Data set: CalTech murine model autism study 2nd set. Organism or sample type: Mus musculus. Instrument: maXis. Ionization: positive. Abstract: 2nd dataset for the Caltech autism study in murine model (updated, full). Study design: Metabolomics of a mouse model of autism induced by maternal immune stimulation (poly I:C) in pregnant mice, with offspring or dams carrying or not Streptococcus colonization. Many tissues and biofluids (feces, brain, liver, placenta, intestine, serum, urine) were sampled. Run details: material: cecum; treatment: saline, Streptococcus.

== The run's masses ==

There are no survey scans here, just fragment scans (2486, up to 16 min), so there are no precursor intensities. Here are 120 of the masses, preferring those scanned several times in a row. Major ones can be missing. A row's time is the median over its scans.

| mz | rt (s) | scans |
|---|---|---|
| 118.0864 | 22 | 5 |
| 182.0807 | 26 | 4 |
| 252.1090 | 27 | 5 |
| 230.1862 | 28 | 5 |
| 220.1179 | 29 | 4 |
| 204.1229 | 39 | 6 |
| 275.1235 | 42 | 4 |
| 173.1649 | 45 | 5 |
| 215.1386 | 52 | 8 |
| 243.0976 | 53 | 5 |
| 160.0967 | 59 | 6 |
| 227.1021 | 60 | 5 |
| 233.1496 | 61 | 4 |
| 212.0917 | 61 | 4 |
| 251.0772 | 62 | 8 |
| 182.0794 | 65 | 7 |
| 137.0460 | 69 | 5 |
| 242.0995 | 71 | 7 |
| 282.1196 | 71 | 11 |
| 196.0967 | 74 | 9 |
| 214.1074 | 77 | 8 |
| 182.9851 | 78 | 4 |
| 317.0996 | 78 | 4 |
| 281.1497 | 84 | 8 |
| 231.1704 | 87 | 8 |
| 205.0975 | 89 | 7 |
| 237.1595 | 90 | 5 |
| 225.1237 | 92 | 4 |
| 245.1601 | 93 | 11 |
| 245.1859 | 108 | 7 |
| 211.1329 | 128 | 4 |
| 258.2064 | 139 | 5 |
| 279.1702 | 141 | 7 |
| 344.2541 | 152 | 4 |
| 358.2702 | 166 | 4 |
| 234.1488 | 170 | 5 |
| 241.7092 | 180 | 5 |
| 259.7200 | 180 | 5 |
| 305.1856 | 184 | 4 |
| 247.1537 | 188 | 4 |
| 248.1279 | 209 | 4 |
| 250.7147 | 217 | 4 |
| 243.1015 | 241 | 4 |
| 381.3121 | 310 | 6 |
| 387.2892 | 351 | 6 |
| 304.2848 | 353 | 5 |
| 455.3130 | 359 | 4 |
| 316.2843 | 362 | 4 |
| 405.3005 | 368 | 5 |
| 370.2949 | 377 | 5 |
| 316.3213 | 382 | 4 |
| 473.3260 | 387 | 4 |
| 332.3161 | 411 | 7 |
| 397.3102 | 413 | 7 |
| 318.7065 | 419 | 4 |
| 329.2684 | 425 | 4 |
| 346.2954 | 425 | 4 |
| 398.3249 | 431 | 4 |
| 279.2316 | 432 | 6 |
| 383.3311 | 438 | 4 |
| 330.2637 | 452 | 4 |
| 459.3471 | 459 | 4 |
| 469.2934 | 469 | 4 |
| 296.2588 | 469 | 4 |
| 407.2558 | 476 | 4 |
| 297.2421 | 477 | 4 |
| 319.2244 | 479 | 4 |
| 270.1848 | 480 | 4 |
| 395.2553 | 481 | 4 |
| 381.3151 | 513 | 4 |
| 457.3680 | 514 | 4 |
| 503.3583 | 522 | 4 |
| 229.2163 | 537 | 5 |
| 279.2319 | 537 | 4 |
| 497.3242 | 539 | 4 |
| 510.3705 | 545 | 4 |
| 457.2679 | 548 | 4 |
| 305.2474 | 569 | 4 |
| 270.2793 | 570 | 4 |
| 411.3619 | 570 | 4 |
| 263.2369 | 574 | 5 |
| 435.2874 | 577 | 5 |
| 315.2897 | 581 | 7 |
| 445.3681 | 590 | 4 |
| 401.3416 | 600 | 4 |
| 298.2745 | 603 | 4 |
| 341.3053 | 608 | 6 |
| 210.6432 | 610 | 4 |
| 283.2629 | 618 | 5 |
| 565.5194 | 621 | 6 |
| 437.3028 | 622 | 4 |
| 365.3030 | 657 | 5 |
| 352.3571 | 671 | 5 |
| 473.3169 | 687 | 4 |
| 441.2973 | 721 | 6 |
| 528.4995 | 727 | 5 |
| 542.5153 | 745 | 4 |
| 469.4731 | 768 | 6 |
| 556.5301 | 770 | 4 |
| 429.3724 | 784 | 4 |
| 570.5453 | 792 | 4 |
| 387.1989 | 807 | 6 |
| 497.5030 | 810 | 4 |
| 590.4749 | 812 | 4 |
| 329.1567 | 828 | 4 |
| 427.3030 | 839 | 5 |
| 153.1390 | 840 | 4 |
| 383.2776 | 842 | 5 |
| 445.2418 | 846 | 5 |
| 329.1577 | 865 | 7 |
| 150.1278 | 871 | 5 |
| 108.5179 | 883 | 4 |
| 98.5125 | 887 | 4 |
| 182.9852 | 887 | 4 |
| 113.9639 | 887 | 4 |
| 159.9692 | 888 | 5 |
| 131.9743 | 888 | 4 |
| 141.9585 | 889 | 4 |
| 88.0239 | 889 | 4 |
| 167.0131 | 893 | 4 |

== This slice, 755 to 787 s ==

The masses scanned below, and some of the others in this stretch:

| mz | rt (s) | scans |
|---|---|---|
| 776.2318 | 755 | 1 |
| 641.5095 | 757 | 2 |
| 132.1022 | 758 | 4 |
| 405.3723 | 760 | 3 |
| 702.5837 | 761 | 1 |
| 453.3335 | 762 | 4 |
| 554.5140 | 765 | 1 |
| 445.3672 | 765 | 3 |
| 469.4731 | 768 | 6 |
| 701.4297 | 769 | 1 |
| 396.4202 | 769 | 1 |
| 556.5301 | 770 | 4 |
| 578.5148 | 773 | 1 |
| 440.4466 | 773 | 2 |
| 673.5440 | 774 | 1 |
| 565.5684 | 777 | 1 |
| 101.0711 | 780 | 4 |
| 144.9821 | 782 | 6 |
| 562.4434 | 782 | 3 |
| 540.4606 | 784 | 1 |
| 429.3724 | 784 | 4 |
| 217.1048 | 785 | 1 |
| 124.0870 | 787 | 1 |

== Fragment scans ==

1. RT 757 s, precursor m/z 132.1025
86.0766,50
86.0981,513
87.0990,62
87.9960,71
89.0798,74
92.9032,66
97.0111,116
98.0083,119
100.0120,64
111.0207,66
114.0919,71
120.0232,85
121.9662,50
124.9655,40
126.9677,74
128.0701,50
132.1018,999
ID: Likely formula C6H13NO2 ([M+H]+, ion C6H14NO2+).

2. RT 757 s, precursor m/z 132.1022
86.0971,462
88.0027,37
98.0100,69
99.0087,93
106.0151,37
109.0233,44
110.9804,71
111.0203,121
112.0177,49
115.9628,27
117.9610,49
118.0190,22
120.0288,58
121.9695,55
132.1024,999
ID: Likely formula C6H13NO2 ([M+H]+, ion C6H14NO2+).

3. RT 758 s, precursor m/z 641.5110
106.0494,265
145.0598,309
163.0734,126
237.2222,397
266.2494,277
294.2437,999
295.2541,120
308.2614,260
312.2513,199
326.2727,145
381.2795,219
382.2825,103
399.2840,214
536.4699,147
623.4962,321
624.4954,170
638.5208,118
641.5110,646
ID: Likely formula C36H68N2O7 ([M+H]+, ion C36H69N2O7+). Class: Carboxylic acids and derivatives.
Peak formulas, by exact mass: m/z 106.0494 C3H8NO3+; m/z 145.0598 C5H9N2O3+; m/z 237.2222 C16H29O+; m/z 266.2494 C17H32NO+; m/z 294.2437 C18H32NO2+; m/z 308.2614 C19H34NO2+; m/z 326.2727 C22H34N2+•; m/z 399.2840 C21H39N2O5+; m/z 536.4699 C33H62NO4+ (C3H7NO3 lost); m/z 623.4962 C36H67N2O6+ (H2O lost); m/z 641.5110 C36H69N2O7+ (precursor)
Chance of each structure for C36H68N2O7 [M+H]+: 14% Topostin D (D640), CCCCCCCCCCCCCC(CC(=O)NCC(=O)NC(CO)C(=O)O)OC(=O)CCCCCCCCCCCC(C)C; 14% CC(C)CCCCCCCCCCCC(=O)OC(CCCCCCCCCCC(C)C)CC(=O)NCC(=O)NC(CO)C(=O)O; 4% NAGlySer 15:0/16:0, CCCCCCCCCCCCCCC(=O)OC(CCCCCCCC)CCCCCCC(=O)NCC(=O)NC(CO)C(=O)O; 68% not listed

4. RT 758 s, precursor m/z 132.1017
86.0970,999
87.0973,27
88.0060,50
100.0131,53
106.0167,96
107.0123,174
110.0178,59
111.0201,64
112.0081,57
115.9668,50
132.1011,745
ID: Tentatively Leucine, CC(C)CC(N)C(=O)O or a related isomer (C6H13NO2, [M+H]+).
Peak formulas, by exact mass: m/z 86.0970 C5H12N+ (CH2O2 lost); m/z 132.1011 C6H14NO2+ (precursor)

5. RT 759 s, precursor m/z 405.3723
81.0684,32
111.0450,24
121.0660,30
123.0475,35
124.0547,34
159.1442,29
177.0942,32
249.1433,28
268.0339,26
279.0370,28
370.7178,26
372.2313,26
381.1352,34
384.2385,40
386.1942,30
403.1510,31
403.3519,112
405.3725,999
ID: Tentative composition C27H49O2+. A better scan would help confirm this.

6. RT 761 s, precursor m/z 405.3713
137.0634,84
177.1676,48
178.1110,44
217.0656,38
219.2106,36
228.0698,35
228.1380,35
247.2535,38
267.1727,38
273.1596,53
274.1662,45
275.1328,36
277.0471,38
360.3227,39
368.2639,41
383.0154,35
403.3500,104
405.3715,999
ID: Tentative composition C27H49O2+. A better scan would help confirm this.

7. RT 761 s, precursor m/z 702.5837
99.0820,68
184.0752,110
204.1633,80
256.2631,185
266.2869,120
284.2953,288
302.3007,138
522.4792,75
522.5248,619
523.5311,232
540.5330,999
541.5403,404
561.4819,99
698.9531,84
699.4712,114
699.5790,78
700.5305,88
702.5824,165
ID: Likely formula C40H79NO8 ([M+H]+, ion C40H80NO8+).
Peak formulas, by exact mass: m/z 184.0752 C12H10NO+; m/z 256.2631 C16H34NO+; m/z 284.2953 C18H38NO+; m/z 522.5248 C34H68NO2+ (C6H12O6 lost); m/z 540.5330 C34H70NO3+ (C6H10O5 lost); m/z 702.5824 C40H80NO8+ (precursor)

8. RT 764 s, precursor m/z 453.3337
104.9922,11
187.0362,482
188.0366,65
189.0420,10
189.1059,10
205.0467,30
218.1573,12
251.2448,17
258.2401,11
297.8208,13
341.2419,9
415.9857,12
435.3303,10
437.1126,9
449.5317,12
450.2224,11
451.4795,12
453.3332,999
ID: Tentative composition C30H45O3+. A better scan would help confirm this.

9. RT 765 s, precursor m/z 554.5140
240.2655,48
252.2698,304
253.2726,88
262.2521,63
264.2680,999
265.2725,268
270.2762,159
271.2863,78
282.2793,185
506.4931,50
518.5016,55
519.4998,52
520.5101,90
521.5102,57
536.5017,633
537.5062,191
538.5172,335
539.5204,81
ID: Likely formula C34H67NO4 ([M+H]+, ion C34H68NO4+). Class: Organooxygen compounds.
Peak formulas, by exact mass: m/z 252.2698 C17H34N+; m/z 262.2521 C18H32N+; m/z 264.2680 C18H34N+; m/z 282.2793 C18H36NO+; m/z 506.4931 C33H64NO2+ (CH4O2 lost); m/z 536.5017 C34H66NO3+ (H2O lost)

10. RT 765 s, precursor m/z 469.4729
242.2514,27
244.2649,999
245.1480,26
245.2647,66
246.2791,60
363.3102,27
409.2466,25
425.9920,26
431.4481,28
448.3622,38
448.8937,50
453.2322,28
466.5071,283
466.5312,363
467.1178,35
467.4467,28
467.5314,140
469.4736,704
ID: Tentative composition C29H61N2O2+.
Peak formulas, by exact mass: m/z 244.2649 C15H34NO+; m/z 469.4736 C29H61N2O2+ (precursor)

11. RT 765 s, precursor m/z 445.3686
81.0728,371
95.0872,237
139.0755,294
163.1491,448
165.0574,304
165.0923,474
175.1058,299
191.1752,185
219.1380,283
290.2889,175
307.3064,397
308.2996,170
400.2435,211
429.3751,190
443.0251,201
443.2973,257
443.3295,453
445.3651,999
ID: Tentative composition C29H49O3+. Some main peaks are unassigned, so the spectrum may be mixed.

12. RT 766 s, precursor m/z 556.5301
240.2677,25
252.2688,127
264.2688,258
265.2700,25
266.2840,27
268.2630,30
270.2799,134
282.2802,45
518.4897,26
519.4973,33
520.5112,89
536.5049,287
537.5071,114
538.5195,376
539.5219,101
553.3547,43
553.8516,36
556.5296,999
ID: Likely formula C34H69NO4 ([M+H]+, ion C34H70NO4+). Class: Sphingolipids.
Peak formulas, by exact mass: m/z 240.2677 C16H34N+; m/z 252.2688 C17H34N+; m/z 264.2688 C18H34N+; m/z 266.2840 C18H36N+; m/z 268.2630 C17H34NO+; m/z 270.2799 C17H36NO+; m/z 282.2802 C18H36NO+; m/z 520.5112 C34H66NO2+ (2 H2O lost); m/z 538.5195 C34H68NO3+ (H2O lost); m/z 556.5296 C34H70NO4+ (precursor)

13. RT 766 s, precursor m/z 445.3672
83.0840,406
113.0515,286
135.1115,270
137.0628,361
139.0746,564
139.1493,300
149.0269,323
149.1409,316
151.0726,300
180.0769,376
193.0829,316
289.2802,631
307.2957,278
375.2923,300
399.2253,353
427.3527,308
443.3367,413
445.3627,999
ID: Tentative composition C29H49O3+.

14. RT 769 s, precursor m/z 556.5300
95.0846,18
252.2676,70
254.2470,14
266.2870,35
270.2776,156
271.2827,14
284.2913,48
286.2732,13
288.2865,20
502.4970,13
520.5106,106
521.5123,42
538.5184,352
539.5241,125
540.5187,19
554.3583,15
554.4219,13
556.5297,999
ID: Likely formula C34H69NO4 ([M+H]+, ion C34H70NO4+). Class: Sphingolipids.
Peak formulas, by exact mass: m/z 95.0846 C7H11+; m/z 252.2676 C17H34N+; m/z 254.2470 C16H32NO+; m/z 270.2776 C17H36NO+; m/z 520.5106 C34H66NO2+ (2 H2O lost); m/z 538.5184 C34H68NO3+ (H2O lost); m/z 556.5297 C34H70NO4+ (precursor)

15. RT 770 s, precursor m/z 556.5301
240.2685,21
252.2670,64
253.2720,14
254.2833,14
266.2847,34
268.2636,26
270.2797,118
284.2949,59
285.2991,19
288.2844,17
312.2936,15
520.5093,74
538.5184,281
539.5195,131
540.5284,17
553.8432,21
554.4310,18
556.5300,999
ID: Likely formula C34H69NO4 ([M+H]+, ion C34H70NO4+). Class: Sphingolipids.
Peak formulas, by exact mass: m/z 240.2685 C16H34N+; m/z 252.2670 C17H34N+; m/z 254.2833 C17H36N+; m/z 266.2847 C18H36N+; m/z 268.2636 C17H34NO+; m/z 270.2797 C17H36NO+; m/z 284.2949 C18H38NO+; m/z 520.5093 C34H66NO2+ (2 H2O lost); m/z 538.5184 C34H68NO3+ (H2O lost); m/z 556.5300 C34H70NO4+ (precursor)

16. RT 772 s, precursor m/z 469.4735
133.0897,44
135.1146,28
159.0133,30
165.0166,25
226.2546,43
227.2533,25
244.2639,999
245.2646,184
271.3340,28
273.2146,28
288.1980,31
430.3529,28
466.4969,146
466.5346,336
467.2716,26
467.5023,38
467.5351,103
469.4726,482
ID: Tentative composition C29H61N2O2+.
Peak formulas, by exact mass: m/z 226.2546 C15H32N+; m/z 244.2639 C15H34NO+; m/z 469.4726 C29H61N2O2+ (precursor)

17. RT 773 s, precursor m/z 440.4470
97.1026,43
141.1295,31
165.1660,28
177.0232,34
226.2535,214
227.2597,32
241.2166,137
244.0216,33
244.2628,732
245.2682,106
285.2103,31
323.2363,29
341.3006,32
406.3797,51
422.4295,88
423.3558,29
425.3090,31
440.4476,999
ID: Tentative composition C28H58NO2+.
Peak formulas, by exact mass: m/z 97.1026 C7H13+; m/z 226.2535 C15H32N+; m/z 241.2166 C15H29O2+ (C13H29N lost); m/z 244.2628 C15H34NO+ (C13H24O lost); m/z 440.4476 C28H58NO2+ (precursor)

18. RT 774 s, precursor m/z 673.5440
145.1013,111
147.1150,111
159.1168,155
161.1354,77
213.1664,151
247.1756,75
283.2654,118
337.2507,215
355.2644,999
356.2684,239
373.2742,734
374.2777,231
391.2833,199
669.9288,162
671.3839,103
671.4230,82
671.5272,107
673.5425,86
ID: [M+H]+ of C42H72O6; probably CCCCCCCCC=CCCCCCCCC(=O)OC1CCC2(C)C(C1)CC(O)C1C2CC(O)C2(C)C(C(C)CCC(=O)O)CCC12 or a near isomer. Class: Steroids and steroid derivatives.
Peak formulas, by exact mass: m/z 145.1013 C11H13+; m/z 159.1168 C12H15+; m/z 283.2654 C18H35O2+; m/z 337.2507 C24H33O+; m/z 355.2644 C24H35O2+; m/z 373.2742 C24H37O3+; m/z 391.2833 C24H39O4+; m/z 673.5425 C42H73O6+ (precursor)
Chance of each structure for C42H72O6 [M+H]+: 10% CCCCCCCCC=CCCCCCCCC(=O)OC1CCC2(C)C(C1)CC(O)C1C2CC(O)C2(C)C(C(C)CCC(=O)O)CCC12; 90% not listed

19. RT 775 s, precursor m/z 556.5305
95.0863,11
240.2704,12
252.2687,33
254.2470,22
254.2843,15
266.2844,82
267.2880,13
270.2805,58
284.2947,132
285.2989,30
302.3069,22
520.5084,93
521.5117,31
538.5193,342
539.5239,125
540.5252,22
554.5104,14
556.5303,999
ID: Probably Cer 34:0;O3, C34H69NO4, as [M+H]+.
Peak formulas, by exact mass: m/z 252.2687 C17H34N+; m/z 254.2470 C16H32NO+; m/z 254.2843 C17H36N+; m/z 266.2844 C18H36N+; m/z 270.2805 C17H36NO+; m/z 284.2947 C18H38NO+; m/z 302.3069 C18H40NO2+; m/z 520.5084 C34H66NO2+ (2 H2O lost); m/z 538.5193 C34H68NO3+ (H2O lost); m/z 556.5303 C34H70NO4+ (precursor)

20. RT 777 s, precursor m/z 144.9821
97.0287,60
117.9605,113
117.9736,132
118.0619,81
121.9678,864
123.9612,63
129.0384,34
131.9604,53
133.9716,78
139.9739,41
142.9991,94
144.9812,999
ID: Likely inorganic or metal-containing ion.

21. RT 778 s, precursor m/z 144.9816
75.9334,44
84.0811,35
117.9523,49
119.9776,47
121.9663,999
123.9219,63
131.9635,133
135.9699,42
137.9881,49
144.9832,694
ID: Likely inorganic or metal-containing ion. A better scan would help confirm this.

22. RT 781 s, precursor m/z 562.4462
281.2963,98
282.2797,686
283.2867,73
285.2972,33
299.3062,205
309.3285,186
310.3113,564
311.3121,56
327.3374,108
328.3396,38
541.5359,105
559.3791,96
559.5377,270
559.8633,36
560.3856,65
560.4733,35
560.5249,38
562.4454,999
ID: Tentative composition C32H61NNaO5+. Another ion of the same compound would help confirm this.
Peak formulas, by exact mass: m/z 282.2797 C18H36NO+; m/z 310.3113 C20H40NO+; m/z 562.4454 C32H61NNaO5+ (precursor)

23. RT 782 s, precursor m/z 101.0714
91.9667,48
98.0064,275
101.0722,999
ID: Tentative composition C4H9N2O+. A better scan would help confirm this.

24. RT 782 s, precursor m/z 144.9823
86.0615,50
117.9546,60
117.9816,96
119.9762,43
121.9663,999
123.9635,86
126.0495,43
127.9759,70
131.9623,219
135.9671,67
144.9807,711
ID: Likely inorganic or metal-containing ion.

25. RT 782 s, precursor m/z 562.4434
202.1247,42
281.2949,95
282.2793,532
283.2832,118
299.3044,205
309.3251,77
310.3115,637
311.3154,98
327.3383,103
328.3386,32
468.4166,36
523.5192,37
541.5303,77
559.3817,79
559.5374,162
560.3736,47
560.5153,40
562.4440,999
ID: Tentative composition C32H61NNaO5+. Another ion of the same compound would help confirm this.
Peak formulas, by exact mass: m/z 282.2793 C18H36NO+; m/z 310.3115 C20H40NO+; m/z 468.4166 C30H55NNaO+ (C2H6O4 lost); m/z 562.4440 C32H61NNaO5+ (precursor)

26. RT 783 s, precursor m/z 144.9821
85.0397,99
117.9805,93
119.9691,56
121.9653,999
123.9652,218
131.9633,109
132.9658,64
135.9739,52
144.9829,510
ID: Likely inorganic or metal-containing ion.

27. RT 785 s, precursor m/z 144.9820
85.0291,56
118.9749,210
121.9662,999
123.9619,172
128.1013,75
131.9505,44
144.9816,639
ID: Likely inorganic or metal-containing ion. A better scan would help confirm this.

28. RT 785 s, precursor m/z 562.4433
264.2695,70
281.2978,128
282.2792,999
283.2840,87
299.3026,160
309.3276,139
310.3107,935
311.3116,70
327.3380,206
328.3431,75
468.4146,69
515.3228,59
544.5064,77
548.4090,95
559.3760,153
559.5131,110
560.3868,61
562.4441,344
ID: Tentative composition C32H61NNaO5+. Another ion of the same compound would help confirm this.
Peak formulas, by exact mass: m/z 264.2695 C18H34N+; m/z 282.2792 C18H36NO+; m/z 310.3107 C20H40NO+; m/z 562.4441 C32H61NNaO5+ (precursor)

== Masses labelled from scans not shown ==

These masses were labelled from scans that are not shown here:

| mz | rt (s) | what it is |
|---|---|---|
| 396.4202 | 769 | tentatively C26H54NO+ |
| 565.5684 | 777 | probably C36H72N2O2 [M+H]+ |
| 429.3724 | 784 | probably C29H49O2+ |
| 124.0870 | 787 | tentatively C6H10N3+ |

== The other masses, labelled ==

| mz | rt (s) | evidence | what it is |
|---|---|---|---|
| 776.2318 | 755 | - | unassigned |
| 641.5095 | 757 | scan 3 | probably C36H68N2O7 [M+H]+ |
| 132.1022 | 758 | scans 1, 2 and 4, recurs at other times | tentatively Leucine or an isomer, C6H13NO2 [M+H]+ (perhaps background, or a peak's tail) |
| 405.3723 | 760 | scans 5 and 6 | tentatively C27H49O2+ |
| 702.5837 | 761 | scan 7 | probably C40H79NO8 [M+H]+ |
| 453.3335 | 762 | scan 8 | tentatively C30H45O3+ |
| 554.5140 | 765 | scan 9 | probably C34H67NO4 [M+H]+ |
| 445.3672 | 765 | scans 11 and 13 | tentatively C29H49O3+ (the spectrum may be mixed) |
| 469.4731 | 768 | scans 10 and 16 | tentatively C29H61N2O2+ |
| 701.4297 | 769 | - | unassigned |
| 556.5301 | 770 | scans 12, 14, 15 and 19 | likely Cer 34:0;O3, C34H69NO4 [M+H]+ |
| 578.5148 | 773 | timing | probably [M+Na]+ of the molecule that gives 556.5301 (likely Cer 34:0;O3) |
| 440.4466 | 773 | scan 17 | tentatively C28H58NO2+ |
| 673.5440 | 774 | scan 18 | likely CCCCCCCCC=CCCCCCCCC(=O)OC1CCC2(C)C(C1)CC(O)C1C2CC(O)C2(C)C(C(C)CCC(=O)O)CCC12 or an isomer, C42H72O6 [M+H]+ |
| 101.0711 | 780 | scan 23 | tentatively C4H9N2O+ |
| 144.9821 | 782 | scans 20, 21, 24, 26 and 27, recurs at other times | probably an inorganic or metal-containing ion (perhaps background, or a peak's tail) |
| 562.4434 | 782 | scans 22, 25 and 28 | tentatively C32H61NNaO5+ |
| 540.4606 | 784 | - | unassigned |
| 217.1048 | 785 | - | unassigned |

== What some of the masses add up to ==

- At 770 s, 2 masses probably come from one molecule, likely Cer 34:0;O3 (C34H69NO4): 556.5301 [M+H]+ and 578.5148 [M+Na]+.